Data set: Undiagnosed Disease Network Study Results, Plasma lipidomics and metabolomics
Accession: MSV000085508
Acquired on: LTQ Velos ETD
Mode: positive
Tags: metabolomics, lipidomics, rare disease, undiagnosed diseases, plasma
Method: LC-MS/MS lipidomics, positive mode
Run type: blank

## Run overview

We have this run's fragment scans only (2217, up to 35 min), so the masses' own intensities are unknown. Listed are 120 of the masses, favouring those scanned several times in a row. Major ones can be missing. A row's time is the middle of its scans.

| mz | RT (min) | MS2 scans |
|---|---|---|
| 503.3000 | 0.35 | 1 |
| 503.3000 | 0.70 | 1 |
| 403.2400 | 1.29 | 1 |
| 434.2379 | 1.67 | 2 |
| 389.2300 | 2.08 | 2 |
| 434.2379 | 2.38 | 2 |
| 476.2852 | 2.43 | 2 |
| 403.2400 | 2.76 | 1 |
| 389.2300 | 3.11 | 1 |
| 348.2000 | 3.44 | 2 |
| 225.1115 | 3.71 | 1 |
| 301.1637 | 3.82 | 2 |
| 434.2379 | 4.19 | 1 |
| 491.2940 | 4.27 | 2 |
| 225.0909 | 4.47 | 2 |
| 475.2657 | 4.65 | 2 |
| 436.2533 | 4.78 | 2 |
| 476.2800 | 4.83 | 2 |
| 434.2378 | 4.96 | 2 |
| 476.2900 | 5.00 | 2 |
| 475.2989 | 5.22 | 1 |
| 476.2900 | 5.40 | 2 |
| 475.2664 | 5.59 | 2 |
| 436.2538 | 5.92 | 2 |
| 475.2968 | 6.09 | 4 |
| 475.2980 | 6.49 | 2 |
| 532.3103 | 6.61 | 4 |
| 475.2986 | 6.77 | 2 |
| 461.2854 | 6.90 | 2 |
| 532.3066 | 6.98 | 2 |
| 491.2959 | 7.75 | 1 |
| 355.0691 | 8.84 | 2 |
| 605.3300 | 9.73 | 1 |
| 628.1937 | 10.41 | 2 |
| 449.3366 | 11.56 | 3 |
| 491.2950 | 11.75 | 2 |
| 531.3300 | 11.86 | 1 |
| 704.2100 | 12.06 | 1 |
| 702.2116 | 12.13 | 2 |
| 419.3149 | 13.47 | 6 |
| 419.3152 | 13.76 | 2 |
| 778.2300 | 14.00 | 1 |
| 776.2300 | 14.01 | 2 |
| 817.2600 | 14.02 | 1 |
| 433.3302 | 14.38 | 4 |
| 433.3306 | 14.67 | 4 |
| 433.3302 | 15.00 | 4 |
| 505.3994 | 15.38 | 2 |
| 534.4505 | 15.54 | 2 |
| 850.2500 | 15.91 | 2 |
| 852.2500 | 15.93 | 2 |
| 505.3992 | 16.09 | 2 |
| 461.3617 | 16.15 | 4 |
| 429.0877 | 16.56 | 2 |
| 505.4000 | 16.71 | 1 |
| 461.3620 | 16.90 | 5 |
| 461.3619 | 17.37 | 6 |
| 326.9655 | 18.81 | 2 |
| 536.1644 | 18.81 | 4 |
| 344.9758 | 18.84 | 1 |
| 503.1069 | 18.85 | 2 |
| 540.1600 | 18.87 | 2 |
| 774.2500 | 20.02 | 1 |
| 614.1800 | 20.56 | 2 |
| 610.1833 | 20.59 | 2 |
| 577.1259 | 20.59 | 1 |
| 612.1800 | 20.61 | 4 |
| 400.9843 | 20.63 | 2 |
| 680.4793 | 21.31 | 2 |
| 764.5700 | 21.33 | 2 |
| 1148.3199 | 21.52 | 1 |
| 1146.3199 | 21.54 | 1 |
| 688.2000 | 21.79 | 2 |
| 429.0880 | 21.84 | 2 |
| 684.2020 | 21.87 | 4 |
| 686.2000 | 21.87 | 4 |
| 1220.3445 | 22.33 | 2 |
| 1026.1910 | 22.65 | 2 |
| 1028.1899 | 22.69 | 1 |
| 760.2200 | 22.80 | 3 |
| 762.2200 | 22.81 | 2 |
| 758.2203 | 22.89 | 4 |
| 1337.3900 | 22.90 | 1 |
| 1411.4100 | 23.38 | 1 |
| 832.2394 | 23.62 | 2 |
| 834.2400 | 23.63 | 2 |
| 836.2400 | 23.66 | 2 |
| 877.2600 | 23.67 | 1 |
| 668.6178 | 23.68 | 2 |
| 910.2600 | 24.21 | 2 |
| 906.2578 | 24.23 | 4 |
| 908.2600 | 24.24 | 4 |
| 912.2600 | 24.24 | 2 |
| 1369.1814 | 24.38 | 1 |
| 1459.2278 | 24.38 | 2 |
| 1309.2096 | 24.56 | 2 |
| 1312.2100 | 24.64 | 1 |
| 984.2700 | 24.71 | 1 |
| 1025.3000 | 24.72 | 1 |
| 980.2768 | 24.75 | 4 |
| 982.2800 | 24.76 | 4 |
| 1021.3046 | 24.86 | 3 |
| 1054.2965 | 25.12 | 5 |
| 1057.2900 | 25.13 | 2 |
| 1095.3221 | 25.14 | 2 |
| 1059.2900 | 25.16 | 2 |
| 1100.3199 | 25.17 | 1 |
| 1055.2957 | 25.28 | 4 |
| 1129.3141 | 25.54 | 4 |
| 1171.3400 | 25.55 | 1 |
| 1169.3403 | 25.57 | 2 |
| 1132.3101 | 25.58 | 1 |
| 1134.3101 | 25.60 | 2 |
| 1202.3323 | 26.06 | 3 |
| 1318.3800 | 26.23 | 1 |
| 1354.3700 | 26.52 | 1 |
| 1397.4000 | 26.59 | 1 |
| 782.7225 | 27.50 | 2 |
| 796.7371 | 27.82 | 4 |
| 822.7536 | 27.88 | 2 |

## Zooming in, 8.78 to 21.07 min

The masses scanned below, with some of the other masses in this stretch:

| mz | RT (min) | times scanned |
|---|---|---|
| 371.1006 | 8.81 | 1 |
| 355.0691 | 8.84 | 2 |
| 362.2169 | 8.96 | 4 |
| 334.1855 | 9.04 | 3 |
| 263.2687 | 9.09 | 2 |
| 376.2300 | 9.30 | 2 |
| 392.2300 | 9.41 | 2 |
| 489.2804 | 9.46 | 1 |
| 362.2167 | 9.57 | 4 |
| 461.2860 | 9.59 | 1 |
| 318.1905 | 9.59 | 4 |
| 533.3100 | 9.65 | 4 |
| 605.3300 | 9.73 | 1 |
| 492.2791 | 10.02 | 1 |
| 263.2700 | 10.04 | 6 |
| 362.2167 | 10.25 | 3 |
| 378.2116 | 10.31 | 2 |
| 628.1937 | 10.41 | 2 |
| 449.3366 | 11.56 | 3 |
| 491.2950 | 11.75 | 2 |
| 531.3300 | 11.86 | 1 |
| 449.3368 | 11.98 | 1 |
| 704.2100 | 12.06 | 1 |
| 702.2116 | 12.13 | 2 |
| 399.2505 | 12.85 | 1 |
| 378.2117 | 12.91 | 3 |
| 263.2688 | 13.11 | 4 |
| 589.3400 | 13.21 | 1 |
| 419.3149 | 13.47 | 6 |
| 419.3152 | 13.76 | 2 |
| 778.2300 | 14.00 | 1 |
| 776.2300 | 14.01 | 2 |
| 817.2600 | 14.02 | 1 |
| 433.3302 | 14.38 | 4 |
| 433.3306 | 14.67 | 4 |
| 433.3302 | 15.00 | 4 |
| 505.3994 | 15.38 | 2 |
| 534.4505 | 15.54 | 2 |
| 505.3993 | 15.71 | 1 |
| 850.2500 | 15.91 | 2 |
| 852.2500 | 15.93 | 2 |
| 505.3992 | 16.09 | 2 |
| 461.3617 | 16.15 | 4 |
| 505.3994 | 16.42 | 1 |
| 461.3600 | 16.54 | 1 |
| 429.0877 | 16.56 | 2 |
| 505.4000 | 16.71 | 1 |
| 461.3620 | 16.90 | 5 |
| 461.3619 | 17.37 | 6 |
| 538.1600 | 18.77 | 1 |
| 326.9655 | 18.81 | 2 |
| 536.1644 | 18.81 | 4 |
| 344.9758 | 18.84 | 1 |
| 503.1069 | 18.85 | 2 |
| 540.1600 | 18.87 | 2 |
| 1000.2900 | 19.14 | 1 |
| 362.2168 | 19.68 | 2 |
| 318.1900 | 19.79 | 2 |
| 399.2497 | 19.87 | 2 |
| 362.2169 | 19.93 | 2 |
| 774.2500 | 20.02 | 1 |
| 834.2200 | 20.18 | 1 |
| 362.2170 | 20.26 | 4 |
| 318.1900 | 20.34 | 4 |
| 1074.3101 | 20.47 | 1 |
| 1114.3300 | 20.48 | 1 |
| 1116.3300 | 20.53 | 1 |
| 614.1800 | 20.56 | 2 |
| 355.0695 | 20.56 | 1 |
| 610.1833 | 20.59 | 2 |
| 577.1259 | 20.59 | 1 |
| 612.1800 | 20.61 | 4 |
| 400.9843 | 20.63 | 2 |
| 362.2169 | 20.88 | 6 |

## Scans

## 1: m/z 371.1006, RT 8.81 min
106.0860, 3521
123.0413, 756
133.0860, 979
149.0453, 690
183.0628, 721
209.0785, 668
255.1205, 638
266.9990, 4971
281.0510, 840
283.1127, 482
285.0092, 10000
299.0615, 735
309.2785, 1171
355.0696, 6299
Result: Likely siloxane background ion.

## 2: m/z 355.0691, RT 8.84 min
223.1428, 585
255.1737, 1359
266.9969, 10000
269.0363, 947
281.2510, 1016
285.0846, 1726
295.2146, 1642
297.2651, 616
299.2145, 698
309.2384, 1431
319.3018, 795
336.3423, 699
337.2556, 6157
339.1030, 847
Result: Likely siloxane background ion. A better scan would help confirm this.

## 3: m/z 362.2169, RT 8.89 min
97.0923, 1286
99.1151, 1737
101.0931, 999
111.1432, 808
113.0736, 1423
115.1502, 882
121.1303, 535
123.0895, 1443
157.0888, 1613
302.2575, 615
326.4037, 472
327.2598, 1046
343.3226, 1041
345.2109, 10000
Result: Ion formula C17H32NO7+; adduct and structure open. A better scan would help confirm this.

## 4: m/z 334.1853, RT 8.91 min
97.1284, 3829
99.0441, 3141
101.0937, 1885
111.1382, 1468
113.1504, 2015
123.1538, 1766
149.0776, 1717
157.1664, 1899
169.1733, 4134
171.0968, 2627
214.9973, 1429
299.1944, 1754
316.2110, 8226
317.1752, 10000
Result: Ion formula C15H28NO7+; adduct and structure open. A better scan would help confirm this.

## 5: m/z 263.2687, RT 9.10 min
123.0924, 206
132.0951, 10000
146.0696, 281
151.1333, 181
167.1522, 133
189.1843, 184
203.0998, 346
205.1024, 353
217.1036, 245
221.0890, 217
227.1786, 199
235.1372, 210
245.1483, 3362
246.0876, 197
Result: Ion formula probably C14H35N2O2+. A better scan would help confirm this. Much of the strong signal is not assigned to this ion.

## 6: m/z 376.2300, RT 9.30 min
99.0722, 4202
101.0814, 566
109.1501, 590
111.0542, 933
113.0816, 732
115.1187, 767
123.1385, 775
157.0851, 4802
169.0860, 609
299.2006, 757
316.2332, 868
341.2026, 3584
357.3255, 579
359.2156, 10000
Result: Low-mass fragments fit 169.0860 C9H13O3+, 113.0816 C4H9N4+.

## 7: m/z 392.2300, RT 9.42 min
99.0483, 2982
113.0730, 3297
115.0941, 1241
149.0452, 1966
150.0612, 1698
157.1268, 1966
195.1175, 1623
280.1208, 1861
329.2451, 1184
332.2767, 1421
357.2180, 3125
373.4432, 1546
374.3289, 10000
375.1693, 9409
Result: Low-mass fragments fit 149.0452 C6H5N4O+.

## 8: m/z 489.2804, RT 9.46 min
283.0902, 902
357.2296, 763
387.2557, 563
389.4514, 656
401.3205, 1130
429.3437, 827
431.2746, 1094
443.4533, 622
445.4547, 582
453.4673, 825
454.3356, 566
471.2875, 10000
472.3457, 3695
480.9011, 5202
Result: Ion formula probably C26H42NaO7+. A better scan would help confirm this.

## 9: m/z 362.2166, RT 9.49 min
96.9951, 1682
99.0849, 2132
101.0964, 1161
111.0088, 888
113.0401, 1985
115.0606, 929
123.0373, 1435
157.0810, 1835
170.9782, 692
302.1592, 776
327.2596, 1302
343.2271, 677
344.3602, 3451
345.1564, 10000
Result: Ion formula C17H32NO7+; adduct and structure open. A better scan would help confirm this.

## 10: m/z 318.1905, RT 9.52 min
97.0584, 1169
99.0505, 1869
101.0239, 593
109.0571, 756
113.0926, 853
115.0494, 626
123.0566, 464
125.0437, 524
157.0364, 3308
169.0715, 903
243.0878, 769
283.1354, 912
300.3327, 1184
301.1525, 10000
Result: Ion formula C15H28NO6+; adduct and structure open. A better scan would help confirm this.

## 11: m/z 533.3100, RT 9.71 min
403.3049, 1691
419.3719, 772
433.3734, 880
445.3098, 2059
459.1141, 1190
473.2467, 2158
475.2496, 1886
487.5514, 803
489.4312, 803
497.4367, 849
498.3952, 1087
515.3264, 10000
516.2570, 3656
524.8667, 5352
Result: Ion formula probably C30H45O8+. A better scan would help confirm this.

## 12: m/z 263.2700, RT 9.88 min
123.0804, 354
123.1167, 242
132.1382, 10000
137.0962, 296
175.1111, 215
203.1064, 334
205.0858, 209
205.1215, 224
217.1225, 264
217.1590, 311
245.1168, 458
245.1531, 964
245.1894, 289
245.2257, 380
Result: Ion formula probably C14H35N2O2+.
Peaks:
- 132.1382 = C7H18NO+ (C7H17NO lost)

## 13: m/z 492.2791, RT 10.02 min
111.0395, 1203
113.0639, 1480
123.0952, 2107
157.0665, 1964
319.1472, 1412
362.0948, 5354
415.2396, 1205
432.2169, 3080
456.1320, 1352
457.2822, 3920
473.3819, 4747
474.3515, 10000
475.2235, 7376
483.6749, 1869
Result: Ion formula C23H42NO10+; adduct and structure open. A better scan would help confirm this.

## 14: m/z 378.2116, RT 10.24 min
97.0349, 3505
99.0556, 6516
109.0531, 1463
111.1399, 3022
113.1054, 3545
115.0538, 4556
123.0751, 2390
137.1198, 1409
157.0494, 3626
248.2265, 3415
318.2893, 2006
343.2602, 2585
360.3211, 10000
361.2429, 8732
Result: Low-mass fragments fit 157.0494 C7H9O4+, 115.0538 C9H7+.

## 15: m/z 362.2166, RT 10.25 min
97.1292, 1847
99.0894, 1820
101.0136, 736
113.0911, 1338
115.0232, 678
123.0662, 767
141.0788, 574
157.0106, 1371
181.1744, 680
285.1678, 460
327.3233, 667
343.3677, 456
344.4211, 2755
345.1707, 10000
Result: Ion formula C17H32NO7+; adduct and structure open. A better scan would help confirm this.

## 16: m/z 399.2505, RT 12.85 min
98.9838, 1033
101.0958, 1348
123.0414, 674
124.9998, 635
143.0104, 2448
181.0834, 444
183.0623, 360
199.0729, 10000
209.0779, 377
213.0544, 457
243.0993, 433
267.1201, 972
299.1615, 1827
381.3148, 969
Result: Likely Tri(butoxyethyl)phosphate, CCCCOCCOP(=O)(OCCOCCCC)OCCOCCCC (C18H39O7P, [M+H]+).
Structure candidates for C18H39O7P [M+H]+, most likely first:
- Tri(butoxyethyl)phosphate, CCCCOCCOP(=O)(OCCOCCCC)OCCOCCCC 89%
- not listed 11%
Peaks:
- 299.1615 = C12H28O6P+ (C6H12O lost)
- 243.0993 = C8H20O6P+ (C10H20O lost)
- 199.0729 = C6H16O5P+
- 143.0104 = C2H8O5P+
- 124.9998 = C2H6O4P+
- 101.0958 = C6H13O+
- 98.9838 = H4O4P+

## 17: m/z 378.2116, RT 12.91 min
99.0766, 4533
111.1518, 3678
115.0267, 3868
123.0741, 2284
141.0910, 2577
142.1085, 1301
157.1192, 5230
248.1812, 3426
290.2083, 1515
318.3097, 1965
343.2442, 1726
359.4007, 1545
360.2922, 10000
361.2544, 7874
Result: Ion formula C17H32NO8+; adduct and structure open. A better scan would help confirm this.

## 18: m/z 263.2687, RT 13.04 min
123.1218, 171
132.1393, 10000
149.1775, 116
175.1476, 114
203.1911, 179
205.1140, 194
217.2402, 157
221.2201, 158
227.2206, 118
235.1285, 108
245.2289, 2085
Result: Ion formula probably C14H35N2O2+. A better scan would help confirm this.

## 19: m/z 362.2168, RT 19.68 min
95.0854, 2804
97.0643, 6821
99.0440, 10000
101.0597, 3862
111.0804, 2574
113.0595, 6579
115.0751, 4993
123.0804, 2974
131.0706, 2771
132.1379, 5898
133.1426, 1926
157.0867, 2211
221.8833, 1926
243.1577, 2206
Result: Ion formula C17H32NO7+; adduct and structure open.
Peaks:
- 243.1577 = C13H23O4+ (C4H9NO3 lost)
- 157.0867 = C8H13O3+
- 131.0706 = C6H11O3+
- 123.0804 = C8H11O+
- 115.0751 = C6H11O2+
- 113.0595 = C6H9O2+
- 111.0804 = C7H11O+
- 101.0597 = C5H9O2+
- 99.0440 = C5H7O2+
- 97.0643 = C6H9O+
- 95.0854 = C7H11+

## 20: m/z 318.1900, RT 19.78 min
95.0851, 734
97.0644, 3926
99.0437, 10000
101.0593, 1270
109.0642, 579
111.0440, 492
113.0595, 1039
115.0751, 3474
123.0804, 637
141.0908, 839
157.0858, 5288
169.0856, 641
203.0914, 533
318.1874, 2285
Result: Ion C15H28NO6+, likely [M+NH4]+ of C15H24O6; structure open.
Peaks:
- 318.1874 = C15H28NO6+ (precursor)
- 203.0914 = C9H15O5+ (C6H13NO lost)
- 169.0856 = C9H13O3+ (C6H15NO3 lost)
- 157.0858 = C8H13O3+ (C7H15NO3 lost)
- 141.0908 = C8H13O2+ (C7H15NO4 lost)
- 123.0804 = C8H11O+ (C7H17NO5 lost)
- 115.0751 = C6H11O2+
- 113.0595 = C6H9O2+
- 111.0440 = C6H7O2+
- 109.0642 = C7H9O+
- 101.0593 = C5H9O2+
- 99.0437 = C5H7O2+
- 97.0644 = C6H9O+
- 95.0851 = C7H11+

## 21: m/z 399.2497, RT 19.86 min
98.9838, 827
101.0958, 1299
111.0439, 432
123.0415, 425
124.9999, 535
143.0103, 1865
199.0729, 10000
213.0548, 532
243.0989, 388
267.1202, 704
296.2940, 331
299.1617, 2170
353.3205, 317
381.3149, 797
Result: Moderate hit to Tri(butoxyethyl)phosphate, CCCCOCCOP(=O)(OCCOCCCC)OCCOCCCC; C18H39O7P as [M+H]+. The formula is firmer than the structure.
Peaks:
- 299.1617 = C12H28O6P+ (C6H12O lost)
- 243.0989 = C8H20O6P+ (C10H20O lost)
- 199.0729 = C6H16O5P+
- 143.0103 = C2H8O5P+
- 124.9999 = C2H6O4P+
- 101.0958 = C6H13O+
- 98.9838 = H4O4P+

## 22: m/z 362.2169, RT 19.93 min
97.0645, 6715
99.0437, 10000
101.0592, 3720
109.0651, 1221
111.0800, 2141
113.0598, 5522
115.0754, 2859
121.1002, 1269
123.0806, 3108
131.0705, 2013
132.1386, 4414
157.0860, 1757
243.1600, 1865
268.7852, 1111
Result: Ion formula C17H32NO7+; adduct and structure open.
Peaks:
- 157.0860 = C8H13O3+
- 131.0705 = C6H11O3+
- 123.0806 = C8H11O+
- 121.1002 = C9H13+
- 115.0754 = C6H11O2+
- 113.0598 = C6H9O2+
- 111.0800 = C7H11O+
- 109.0651 = C7H9O+
- 101.0592 = C5H9O2+
- 99.0437 = C5H7O2+
- 97.0645 = C6H9O+

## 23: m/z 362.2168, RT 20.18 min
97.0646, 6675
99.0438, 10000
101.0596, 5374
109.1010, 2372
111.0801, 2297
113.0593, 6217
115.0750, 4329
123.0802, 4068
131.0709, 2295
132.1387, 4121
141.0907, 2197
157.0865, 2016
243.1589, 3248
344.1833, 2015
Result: Ion formula C17H32NO7+; adduct and structure open.
Peaks:
- 344.1833 = C17H28O7+•
- 243.1589 = C13H23O4+ (C4H9NO3 lost)
- 157.0865 = C8H13O3+
- 141.0907 = C8H13O2+
- 131.0709 = C6H11O3+
- 123.0802 = C8H11O+
- 115.0750 = C6H11O2+
- 113.0593 = C6H9O2+
- 111.0801 = C7H11O+
- 109.1010 = C8H13+
- 101.0596 = C5H9O2+
- 99.0438 = C5H7O2+
- 97.0646 = C6H9O+

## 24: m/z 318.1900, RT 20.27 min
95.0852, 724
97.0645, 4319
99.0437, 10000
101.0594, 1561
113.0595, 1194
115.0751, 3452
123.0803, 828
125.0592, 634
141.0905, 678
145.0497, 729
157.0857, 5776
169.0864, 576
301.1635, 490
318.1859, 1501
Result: Ion C15H28NO6+, likely [M+NH4]+ of C15H24O6; structure open.
Peaks:
- 301.1635 = C15H25O6+ (NH3 lost)
- 169.0864 = C9H13O3+ (C6H15NO3 lost)
- 157.0857 = C8H13O3+ (C7H15NO3 lost)
- 145.0497 = C6H9O4+ (C9H19NO2 lost)
- 141.0905 = C8H13O2+ (C7H15NO4 lost)
- 125.0592 = C7H9O2+ (C8H19NO4 lost)
- 123.0803 = C8H11O+ (C7H17NO5 lost)
- 115.0751 = C6H11O2+
- 113.0595 = C6H9O2+
- 101.0594 = C5H9O2+
- 99.0437 = C5H7O2+
- 97.0645 = C6H9O+
- 95.0852 = C7H11+

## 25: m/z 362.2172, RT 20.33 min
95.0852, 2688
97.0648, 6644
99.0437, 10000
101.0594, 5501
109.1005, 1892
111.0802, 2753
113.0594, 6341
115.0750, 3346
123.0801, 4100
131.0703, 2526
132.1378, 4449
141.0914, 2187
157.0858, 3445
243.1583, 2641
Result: Ion formula C17H32NO7+; adduct and structure open.
Peaks:
- 243.1583 = C13H23O4+ (C4H9NO3 lost)
- 157.0858 = C8H13O3+
- 141.0914 = C8H13O2+
- 131.0703 = C6H11O3+
- 123.0801 = C8H11O+
- 115.0750 = C6H11O2+
- 113.0594 = C6H9O2+
- 111.0802 = C7H11O+
- 109.1005 = C8H13+
- 101.0594 = C5H9O2+
- 99.0437 = C5H7O2+
- 97.0648 = C6H9O+
- 95.0852 = C7H11+

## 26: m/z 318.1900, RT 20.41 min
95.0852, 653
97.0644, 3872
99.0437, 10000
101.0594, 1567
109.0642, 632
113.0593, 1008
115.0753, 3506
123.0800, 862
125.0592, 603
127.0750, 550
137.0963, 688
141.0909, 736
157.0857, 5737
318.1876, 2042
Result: Ion C15H28NO6+, likely [M+NH4]+ of C15H24O6; structure open.
Peaks:
- 318.1876 = C15H28NO6+ (precursor)
- 157.0857 = C8H13O3+ (C7H15NO3 lost)
- 141.0909 = C8H13O2+ (C7H15NO4 lost)
- 137.0963 = C9H13O+ (C6H15NO5 lost)
- 127.0750 = C7H11O2+ (C8H17NO4 lost)
- 125.0592 = C7H9O2+ (C8H19NO4 lost)
- 123.0800 = C8H11O+ (C7H17NO5 lost)
- 115.0753 = C6H11O2+
- 113.0593 = C6H9O2+
- 109.0642 = C7H9O+
- 101.0594 = C5H9O2+
- 99.0437 = C5H7O2+
- 97.0644 = C6H9O+
- 95.0852 = C7H11+

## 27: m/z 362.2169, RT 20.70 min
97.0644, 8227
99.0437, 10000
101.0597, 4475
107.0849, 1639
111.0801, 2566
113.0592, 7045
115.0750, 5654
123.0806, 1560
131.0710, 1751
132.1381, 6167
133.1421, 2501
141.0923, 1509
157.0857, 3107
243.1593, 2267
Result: Ion formula C17H32NO7+; adduct and structure open.
Peaks:
- 243.1593 = C13H23O4+ (C4H9NO3 lost)
- 157.0857 = C8H13O3+
- 131.0710 = C6H11O3+
- 123.0806 = C8H11O+
- 115.0750 = C6H11O2+
- 113.0592 = C6H9O2+
- 111.0801 = C7H11O+
- 107.0849 = C8H11+
- 101.0597 = C5H9O2+
- 99.0437 = C5H7O2+
- 97.0644 = C6H9O+

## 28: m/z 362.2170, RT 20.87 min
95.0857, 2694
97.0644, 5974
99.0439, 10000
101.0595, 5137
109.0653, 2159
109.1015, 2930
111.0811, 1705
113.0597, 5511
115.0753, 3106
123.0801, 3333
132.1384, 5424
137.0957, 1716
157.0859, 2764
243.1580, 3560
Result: Ion formula C17H32NO7+; adduct and structure open.
Peaks:
- 243.1580 = C13H23O4+ (C4H9NO3 lost)
- 157.0859 = C8H13O3+
- 137.0957 = C9H13O+
- 123.0801 = C8H11O+
- 115.0753 = C6H11O2+
- 113.0597 = C6H9O2+
- 111.0811 = C7H11O+
- 109.1015 = C8H13+
- 109.0653 = C7H9O+
- 101.0595 = C5H9O2+
- 99.0439 = C5H7O2+
- 97.0644 = C6H9O+
- 95.0857 = C7H11+

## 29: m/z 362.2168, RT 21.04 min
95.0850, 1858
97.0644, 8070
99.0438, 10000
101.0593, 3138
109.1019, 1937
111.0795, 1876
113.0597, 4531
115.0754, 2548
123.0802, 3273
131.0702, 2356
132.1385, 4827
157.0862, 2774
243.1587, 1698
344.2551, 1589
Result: Ion formula C17H32NO7+; adduct and structure open.
Peaks:
- 243.1587 = C13H23O4+ (C4H9NO3 lost)
- 157.0862 = C8H13O3+
- 131.0702 = C6H11O3+
- 123.0802 = C8H11O+
- 115.0754 = C6H11O2+
- 113.0597 = C6H9O2+
- 111.0795 = C7H11O+
- 109.1019 = C8H13+
- 101.0593 = C5H9O2+
- 99.0438 = C5H7O2+
- 97.0644 = C6H9O+
- 95.0850 = C7H11+

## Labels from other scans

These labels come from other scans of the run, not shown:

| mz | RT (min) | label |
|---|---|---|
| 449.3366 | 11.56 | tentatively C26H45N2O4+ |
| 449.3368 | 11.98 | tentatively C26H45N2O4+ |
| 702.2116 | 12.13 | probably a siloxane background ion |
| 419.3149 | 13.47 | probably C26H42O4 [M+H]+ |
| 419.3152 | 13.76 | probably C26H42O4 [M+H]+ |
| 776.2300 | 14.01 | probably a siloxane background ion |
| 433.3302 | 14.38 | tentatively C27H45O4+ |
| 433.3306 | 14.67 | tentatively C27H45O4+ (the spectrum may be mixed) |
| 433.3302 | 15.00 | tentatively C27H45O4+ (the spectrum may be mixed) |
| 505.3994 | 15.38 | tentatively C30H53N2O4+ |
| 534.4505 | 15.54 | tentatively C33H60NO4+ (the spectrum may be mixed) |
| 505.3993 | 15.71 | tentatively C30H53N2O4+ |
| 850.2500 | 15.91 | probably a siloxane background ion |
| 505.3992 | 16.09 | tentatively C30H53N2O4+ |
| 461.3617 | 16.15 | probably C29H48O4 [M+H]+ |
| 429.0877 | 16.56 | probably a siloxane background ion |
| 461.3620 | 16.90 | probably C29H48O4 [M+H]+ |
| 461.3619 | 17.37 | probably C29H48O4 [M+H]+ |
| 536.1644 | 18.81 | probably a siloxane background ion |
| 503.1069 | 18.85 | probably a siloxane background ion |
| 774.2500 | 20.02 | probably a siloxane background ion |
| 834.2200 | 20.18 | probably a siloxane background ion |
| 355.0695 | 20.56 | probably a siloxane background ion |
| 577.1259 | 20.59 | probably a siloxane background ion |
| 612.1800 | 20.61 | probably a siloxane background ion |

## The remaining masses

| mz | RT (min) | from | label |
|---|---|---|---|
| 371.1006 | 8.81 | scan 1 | probably a siloxane background ion |
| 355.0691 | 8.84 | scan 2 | probably a siloxane background ion |
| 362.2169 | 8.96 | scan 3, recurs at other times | probably C17H32NO7+ (perhaps background, or a peak's tail) |
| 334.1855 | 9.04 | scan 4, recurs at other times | probably C15H28NO7+ (perhaps background, or a peak's tail) |
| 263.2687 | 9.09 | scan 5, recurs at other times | tentatively C14H35N2O2+ (the spectrum may be mixed) (perhaps background, or a peak's tail) |
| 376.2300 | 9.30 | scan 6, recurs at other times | unknown (perhaps background, or a peak's tail) |
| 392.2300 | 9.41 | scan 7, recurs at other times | unknown (perhaps background, or a peak's tail) |
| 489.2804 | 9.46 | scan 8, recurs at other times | tentatively C26H42NaO7+ (perhaps background, or a peak's tail) |
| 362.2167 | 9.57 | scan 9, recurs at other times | probably C17H32NO7+ (perhaps background, or a peak's tail) |
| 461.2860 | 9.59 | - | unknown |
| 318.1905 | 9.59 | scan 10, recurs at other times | probably C15H28NO6+ (perhaps background, or a peak's tail) |
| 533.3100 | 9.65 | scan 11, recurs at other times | tentatively C30H45O8+ (perhaps background, or a peak's tail) |
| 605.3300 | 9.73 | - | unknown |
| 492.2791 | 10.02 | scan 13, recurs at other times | probably C23H42NO10+ (perhaps background, or a peak's tail) |
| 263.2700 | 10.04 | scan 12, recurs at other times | tentatively C14H35N2O2+ (perhaps background, or a peak's tail) |
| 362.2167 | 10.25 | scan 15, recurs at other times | probably C17H32NO7+ (perhaps background, or a peak's tail) |
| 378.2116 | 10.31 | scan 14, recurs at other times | unknown (perhaps background, or a peak's tail) |
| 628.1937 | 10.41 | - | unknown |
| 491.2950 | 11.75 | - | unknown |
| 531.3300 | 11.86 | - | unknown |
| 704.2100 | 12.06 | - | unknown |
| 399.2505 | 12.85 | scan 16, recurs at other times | likely Tri(butoxyethyl)phosphate, C18H39O7P [M+H]+, usually a lab contaminant (perhaps background, or a peak's tail) |
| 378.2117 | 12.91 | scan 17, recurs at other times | probably C17H32NO8+ (perhaps background, or a peak's tail) |
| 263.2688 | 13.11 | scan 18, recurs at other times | tentatively C14H35N2O2+ (perhaps background, or a peak's tail) |
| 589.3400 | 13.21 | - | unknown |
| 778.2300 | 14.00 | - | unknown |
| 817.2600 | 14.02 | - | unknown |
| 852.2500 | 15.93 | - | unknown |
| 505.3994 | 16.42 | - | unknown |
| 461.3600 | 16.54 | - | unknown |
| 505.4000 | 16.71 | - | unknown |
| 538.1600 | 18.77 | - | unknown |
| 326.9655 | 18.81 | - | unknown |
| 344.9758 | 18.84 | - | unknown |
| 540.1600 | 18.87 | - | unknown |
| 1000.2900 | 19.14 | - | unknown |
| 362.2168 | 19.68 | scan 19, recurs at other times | C17H32NO7+ (perhaps background, or a peak's tail) |
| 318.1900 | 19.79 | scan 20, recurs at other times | probably C15H24O6 [M+NH4]+ (perhaps background, or a peak's tail) |
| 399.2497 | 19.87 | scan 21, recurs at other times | tentatively Tri(butoxyethyl)phosphate or an isomer, C18H39O7P [M+H]+, usually a lab contaminant (perhaps background, or a peak's tail) |
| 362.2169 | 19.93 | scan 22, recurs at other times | C17H32NO7+ (perhaps background, or a peak's tail) |
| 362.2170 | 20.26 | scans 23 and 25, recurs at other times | C17H32NO7+ (perhaps background, or a peak's tail) |
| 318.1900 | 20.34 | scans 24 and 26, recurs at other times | probably C15H24O6 [M+NH4]+ (perhaps background, or a peak's tail) |
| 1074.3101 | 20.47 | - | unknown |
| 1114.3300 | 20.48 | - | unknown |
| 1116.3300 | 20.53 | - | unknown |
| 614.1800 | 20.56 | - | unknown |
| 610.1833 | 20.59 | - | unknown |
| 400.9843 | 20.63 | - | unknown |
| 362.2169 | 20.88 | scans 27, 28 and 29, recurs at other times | C17H32NO7+ (perhaps background, or a peak's tail) |